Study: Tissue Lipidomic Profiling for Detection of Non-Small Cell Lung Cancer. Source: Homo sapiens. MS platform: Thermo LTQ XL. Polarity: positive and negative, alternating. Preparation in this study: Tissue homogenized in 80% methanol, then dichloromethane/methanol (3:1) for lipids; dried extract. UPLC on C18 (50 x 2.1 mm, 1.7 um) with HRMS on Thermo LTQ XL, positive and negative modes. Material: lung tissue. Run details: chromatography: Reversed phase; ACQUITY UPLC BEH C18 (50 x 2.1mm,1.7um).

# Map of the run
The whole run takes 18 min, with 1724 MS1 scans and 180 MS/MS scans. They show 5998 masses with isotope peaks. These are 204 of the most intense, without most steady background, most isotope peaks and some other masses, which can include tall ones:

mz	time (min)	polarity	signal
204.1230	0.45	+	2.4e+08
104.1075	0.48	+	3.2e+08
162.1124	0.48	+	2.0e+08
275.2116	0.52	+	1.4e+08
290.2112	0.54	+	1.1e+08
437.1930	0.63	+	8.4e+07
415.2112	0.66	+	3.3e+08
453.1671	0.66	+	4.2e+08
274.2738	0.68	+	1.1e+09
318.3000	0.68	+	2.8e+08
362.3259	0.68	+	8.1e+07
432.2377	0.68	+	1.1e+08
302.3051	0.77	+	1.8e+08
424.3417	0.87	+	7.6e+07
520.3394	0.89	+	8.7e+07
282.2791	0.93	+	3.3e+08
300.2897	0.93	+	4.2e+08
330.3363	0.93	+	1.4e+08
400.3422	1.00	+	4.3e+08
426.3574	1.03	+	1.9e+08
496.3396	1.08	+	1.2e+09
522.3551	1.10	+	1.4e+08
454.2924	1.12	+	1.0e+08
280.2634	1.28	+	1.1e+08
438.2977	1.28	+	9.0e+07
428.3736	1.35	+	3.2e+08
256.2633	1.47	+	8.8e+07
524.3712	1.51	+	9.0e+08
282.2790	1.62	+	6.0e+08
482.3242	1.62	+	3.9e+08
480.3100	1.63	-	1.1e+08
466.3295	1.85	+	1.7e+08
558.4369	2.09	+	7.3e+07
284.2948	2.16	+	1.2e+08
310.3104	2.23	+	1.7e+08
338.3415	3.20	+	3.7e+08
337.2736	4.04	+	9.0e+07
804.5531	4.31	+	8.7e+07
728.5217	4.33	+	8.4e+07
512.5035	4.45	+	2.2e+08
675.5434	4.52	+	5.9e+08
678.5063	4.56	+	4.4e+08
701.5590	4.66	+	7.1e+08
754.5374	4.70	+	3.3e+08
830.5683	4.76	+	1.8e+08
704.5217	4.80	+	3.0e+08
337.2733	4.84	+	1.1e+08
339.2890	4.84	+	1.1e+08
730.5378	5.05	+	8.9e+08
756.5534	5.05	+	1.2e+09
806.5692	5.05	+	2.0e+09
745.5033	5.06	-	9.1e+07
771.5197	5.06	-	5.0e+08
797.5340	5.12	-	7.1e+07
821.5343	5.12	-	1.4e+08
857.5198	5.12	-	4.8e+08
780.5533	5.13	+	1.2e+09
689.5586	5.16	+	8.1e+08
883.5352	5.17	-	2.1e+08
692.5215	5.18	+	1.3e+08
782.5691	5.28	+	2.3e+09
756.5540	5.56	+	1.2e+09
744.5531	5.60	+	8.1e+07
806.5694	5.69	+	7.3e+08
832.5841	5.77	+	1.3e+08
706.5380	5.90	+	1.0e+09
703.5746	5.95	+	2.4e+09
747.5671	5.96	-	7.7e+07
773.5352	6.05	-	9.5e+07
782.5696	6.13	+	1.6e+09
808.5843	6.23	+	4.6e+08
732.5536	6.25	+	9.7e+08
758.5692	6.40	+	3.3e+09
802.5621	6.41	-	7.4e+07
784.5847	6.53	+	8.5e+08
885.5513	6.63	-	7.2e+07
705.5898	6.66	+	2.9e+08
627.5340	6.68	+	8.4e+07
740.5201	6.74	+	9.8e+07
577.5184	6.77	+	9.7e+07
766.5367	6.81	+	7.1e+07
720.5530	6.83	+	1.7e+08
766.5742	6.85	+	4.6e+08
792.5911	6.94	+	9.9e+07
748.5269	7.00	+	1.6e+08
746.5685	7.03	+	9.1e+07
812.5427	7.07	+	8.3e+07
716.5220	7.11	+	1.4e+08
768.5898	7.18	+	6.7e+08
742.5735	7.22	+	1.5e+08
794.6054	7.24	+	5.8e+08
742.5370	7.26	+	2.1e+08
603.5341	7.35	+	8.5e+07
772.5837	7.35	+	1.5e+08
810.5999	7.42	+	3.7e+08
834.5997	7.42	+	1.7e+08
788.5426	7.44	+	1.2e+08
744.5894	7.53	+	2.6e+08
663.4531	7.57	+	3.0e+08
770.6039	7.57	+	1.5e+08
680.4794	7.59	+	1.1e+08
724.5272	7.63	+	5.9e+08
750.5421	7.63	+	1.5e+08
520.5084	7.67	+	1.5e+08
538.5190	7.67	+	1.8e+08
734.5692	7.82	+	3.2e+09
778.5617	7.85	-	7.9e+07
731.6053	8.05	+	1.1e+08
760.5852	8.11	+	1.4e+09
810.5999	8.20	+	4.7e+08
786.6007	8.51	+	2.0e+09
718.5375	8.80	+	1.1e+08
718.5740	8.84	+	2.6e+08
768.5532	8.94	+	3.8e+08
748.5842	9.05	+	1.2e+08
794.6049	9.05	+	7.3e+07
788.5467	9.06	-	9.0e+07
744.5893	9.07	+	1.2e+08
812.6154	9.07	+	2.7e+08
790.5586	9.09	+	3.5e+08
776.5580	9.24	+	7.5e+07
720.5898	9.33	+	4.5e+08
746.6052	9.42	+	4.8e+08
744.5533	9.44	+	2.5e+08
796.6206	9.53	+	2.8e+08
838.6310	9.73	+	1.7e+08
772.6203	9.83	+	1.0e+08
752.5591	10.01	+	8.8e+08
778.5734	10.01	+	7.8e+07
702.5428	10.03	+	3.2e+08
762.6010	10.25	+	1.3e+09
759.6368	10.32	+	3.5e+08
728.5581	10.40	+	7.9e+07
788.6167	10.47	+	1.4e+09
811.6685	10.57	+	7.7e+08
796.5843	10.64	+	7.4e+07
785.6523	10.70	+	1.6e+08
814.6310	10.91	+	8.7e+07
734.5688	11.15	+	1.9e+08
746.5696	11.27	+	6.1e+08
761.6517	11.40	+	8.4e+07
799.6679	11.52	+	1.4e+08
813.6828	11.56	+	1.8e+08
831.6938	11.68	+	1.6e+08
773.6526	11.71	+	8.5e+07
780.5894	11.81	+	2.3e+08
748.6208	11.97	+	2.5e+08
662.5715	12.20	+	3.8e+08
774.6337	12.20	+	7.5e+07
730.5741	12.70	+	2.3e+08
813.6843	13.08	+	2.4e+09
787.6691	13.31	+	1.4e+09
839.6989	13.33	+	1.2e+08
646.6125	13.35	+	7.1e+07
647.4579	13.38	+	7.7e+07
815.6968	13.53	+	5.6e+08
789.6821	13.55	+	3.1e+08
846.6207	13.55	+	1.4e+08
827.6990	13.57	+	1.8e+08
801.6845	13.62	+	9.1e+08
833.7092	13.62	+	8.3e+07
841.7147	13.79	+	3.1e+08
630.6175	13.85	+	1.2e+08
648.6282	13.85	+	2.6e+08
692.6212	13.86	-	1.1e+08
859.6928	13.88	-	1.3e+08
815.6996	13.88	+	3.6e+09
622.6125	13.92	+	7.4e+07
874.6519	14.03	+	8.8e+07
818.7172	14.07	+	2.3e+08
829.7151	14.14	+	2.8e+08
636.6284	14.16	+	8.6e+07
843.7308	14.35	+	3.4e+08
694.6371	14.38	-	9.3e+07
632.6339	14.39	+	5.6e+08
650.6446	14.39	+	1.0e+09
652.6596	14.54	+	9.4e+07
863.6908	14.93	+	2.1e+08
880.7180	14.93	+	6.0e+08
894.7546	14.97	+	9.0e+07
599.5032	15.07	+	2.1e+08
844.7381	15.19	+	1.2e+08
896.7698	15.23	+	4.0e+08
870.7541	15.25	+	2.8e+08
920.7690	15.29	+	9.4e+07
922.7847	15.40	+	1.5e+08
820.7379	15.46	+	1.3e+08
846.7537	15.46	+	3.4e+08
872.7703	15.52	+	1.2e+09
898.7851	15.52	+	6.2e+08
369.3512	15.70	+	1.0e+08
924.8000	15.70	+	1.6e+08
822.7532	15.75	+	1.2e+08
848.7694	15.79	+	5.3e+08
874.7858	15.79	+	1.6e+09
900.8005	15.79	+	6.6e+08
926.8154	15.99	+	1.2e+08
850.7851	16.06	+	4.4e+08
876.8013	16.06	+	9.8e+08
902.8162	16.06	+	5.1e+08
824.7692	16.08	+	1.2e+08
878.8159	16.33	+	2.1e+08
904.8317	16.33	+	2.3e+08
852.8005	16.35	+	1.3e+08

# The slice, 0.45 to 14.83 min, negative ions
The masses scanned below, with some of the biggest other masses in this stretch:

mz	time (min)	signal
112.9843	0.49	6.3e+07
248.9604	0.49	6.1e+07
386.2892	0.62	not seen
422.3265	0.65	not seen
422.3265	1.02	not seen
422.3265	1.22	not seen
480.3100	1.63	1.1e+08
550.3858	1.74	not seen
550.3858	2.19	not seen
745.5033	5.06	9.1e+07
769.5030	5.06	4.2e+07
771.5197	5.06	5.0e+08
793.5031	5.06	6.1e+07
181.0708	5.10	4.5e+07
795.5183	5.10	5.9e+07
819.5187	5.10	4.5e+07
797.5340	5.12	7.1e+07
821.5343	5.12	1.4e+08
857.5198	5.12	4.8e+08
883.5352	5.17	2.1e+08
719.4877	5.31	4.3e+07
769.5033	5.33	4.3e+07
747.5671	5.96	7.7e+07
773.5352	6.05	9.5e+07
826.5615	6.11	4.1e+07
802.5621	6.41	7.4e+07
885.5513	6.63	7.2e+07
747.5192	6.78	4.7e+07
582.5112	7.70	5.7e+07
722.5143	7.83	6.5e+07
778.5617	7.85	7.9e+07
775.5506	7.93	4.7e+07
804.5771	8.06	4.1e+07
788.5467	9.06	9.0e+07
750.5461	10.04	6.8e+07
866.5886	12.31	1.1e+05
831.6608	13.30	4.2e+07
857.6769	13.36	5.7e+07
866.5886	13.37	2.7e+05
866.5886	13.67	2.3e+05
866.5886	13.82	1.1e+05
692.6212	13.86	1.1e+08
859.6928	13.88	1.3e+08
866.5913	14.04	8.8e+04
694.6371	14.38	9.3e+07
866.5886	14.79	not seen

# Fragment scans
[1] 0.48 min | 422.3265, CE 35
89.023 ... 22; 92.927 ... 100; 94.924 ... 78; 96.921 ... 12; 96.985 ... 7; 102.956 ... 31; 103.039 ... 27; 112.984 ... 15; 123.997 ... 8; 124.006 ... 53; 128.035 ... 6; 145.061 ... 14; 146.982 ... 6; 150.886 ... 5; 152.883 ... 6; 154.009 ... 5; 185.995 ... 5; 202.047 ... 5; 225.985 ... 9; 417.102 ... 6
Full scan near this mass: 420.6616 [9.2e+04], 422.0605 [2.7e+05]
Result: Fragments with one fitting formula: 145.061 C5H9N2O3-, 128.035 C5H6NO3-.

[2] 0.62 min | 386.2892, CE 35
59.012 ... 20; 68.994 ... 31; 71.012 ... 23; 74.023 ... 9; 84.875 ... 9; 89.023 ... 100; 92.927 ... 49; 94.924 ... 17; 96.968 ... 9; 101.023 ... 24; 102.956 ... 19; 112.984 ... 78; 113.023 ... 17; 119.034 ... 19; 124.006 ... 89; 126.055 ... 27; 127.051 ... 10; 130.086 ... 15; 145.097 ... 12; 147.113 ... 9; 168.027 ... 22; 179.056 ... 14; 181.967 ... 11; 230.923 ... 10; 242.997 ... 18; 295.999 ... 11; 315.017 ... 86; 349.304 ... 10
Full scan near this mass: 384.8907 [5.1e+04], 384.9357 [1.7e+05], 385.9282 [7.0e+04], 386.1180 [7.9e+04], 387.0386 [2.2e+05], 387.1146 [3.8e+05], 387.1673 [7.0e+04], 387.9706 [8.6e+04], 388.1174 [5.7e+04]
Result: Fragments with one fitting formula: 147.113 C6H15N2O2-, 127.051 C5H7N2O2-.

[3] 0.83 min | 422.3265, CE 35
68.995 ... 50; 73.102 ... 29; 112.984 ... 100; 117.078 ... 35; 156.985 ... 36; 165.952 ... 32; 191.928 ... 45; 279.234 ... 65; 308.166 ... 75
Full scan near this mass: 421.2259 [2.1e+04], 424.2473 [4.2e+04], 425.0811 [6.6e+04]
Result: Ion formula probably C25H44NO4-. Some main peaks are unassigned, so the spectrum may be mixed.

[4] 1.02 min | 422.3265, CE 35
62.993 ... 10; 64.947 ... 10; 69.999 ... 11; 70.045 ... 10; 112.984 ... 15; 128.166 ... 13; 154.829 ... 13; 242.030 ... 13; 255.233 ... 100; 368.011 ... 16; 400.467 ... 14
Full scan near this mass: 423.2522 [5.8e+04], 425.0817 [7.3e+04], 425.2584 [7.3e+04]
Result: Ion formula probably C25H44NO4-. Some main peaks are unassigned, so the spectrum may be mixed.

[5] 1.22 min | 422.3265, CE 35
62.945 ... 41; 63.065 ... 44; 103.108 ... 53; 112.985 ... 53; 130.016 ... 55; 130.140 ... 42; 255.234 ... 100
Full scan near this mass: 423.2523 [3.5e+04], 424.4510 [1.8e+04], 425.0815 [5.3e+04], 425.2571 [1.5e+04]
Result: Ion formula probably C25H44NO4-. Some main peaks are unassigned, so the spectrum may be mixed.

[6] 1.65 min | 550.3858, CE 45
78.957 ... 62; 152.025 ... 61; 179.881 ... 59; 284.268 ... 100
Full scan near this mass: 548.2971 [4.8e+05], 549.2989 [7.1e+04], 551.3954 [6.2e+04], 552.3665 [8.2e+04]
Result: Ion formula probably C28H57NO7P-. Some main peaks are unassigned, so the spectrum may be mixed.

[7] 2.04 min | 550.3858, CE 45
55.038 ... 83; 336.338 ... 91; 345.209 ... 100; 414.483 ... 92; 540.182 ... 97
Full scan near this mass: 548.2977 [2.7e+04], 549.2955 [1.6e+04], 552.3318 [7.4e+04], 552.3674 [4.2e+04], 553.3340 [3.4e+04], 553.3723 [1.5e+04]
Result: Ion formula probably C28H57NO7P-. Another ion of the same compound would help confirm this. Some main peaks are unassigned, so the spectrum may be mixed.

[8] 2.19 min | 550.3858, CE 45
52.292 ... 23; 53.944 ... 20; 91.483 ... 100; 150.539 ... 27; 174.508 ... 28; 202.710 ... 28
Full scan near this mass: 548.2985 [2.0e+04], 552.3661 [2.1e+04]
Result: Ion formula probably C28H57NO7P-. Another ion of the same compound would help confirm this. Some main peaks are unassigned, so the spectrum may be mixed.

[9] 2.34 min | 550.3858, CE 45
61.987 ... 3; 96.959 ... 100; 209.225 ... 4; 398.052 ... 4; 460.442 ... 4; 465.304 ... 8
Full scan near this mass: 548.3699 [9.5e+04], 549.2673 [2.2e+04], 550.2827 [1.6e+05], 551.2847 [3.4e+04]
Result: Ion formula probably C28H57NO7P-. Another ion of the same compound would help confirm this. Some main peaks are unassigned, so the spectrum may be mixed.

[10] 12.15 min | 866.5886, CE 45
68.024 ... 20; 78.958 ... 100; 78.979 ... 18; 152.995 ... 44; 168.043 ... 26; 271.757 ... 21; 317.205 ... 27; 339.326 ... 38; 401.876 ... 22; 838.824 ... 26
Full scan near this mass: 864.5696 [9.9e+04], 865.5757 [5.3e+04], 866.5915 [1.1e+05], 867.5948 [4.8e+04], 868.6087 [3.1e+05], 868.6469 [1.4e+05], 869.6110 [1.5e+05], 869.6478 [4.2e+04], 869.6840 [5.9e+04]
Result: Ion formula probably C48H85NO10P-. This scan alone may not settle the call. Some main peaks are unassigned, so the spectrum may be mixed.

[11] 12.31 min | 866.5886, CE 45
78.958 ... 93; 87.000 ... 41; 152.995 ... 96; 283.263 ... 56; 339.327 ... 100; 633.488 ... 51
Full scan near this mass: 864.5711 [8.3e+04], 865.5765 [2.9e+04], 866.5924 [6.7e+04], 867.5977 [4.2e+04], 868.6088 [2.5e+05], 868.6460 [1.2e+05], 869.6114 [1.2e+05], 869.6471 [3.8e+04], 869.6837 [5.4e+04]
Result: Likely the lipid PS 42:4 (C48H86NO10P, [M-H]-). Confidence 0.89.
Assigned peaks:
  339.327 C22H43O2-
  283.263 C18H35O2-
  152.995 C3H6O5P-

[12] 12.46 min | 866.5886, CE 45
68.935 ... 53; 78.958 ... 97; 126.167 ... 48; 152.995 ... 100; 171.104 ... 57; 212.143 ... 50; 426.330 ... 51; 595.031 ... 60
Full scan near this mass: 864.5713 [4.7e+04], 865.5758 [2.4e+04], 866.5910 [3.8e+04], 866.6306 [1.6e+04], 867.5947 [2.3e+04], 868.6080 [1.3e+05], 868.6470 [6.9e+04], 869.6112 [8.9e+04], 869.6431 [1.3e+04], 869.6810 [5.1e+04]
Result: Ion formula probably C48H85NO10P-. This scan alone may not settle the call.

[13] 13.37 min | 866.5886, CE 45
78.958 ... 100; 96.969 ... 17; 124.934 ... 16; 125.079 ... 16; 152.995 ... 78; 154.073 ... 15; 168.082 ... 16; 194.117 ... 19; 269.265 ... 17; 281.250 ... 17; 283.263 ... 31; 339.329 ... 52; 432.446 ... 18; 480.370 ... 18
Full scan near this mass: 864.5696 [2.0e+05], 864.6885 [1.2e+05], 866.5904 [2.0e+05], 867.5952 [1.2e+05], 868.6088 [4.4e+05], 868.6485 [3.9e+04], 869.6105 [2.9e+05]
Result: Ion formula probably C48H85NO10P-. Another ion of the same compound would help confirm this.

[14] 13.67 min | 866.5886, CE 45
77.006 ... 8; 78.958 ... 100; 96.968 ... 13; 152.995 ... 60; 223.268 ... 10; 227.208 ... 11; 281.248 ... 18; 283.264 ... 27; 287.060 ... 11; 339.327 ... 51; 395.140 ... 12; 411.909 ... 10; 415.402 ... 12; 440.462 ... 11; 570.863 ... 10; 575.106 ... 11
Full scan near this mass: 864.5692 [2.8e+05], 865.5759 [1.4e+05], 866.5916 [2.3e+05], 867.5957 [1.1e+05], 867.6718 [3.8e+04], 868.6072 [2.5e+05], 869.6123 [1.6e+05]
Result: The ion is C48H85NO10P-. Confidence 0.91. Likely class: Glycerophospholipids.
Assigned peaks:
  395.140 C23H24O4P-
  339.327 C22H43O2-
  283.264 C18H35O2-
  281.248 C18H33O2-
  152.995 C3H6O5P-

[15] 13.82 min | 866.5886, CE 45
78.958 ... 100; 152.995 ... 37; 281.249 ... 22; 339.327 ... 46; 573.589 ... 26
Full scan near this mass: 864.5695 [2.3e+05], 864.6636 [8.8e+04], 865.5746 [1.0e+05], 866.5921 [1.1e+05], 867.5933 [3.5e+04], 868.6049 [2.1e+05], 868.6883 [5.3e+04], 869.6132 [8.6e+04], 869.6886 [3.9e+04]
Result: Ion formula probably C48H85NO10P-. This scan alone may not settle the call.

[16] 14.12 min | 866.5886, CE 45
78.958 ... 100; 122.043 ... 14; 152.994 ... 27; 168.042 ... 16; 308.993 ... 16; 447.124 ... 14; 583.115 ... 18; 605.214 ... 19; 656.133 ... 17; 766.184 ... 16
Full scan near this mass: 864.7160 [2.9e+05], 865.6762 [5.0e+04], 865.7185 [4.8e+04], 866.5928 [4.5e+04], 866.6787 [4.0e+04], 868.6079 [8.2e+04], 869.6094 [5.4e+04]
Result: Ion formula probably C48H85NO10P-. Another ion of the same compound would help confirm this.

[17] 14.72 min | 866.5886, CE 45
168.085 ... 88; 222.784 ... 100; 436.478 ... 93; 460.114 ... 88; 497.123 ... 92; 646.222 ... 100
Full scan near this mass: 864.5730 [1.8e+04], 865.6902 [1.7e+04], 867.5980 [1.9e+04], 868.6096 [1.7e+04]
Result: Ion formula probably C48H85NO10P-. Another ion of the same compound would help confirm this. Some main peaks are unassigned, so the spectrum may be mixed.

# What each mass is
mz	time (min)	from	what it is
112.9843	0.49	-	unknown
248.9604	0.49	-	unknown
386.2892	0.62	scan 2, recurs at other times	unknown (perhaps background, or a peak's tail)
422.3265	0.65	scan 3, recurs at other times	tentatively C25H44NO4- (the spectrum may be mixed) (not in the survey scan, so doubtful) (perhaps background, or a peak's tail)
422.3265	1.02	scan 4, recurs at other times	tentatively C25H44NO4- (the spectrum may be mixed) (not in the survey scan, so doubtful) (perhaps background, or a peak's tail)
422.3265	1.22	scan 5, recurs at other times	tentatively C25H44NO4- (the spectrum may be mixed) (not in the survey scan, so doubtful) (perhaps background, or a peak's tail)
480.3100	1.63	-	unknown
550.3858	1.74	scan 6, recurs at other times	tentatively C28H57NO7P- (the spectrum may be mixed) (not in the survey scan, so doubtful) (perhaps background, or a peak's tail)
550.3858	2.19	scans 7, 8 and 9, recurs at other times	tentatively C28H57NO7P- (the spectrum may be mixed) (not in the survey scan, so doubtful) (perhaps background, or a peak's tail)
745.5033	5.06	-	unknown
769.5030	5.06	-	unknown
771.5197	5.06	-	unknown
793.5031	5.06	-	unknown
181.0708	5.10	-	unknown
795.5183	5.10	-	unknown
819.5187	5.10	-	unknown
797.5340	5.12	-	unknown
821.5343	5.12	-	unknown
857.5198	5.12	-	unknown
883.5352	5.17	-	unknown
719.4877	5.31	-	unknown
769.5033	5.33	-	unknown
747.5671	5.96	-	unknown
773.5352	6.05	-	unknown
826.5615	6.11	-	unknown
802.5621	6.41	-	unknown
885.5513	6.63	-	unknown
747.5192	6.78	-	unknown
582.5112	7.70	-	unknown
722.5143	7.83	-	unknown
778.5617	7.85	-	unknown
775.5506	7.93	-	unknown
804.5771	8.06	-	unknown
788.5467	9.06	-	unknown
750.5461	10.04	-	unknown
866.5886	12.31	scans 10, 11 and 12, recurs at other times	likely PS 42:4, C48H86NO10P [M-H]- (perhaps background, or a peak's tail)
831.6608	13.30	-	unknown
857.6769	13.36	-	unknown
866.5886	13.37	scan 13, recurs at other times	tentatively C48H85NO10P- (perhaps background, or a peak's tail)
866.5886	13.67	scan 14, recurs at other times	C48H85NO10P- (perhaps background, or a peak's tail)
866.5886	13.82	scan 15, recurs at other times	tentatively C48H85NO10P- (perhaps background, or a peak's tail)
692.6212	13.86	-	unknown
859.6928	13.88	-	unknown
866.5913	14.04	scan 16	tentatively C48H85NO10P-
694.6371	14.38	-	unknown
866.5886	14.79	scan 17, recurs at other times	tentatively C48H85NO10P- (the spectrum may be mixed) (not in the survey scan, so doubtful) (perhaps background, or a peak's tail)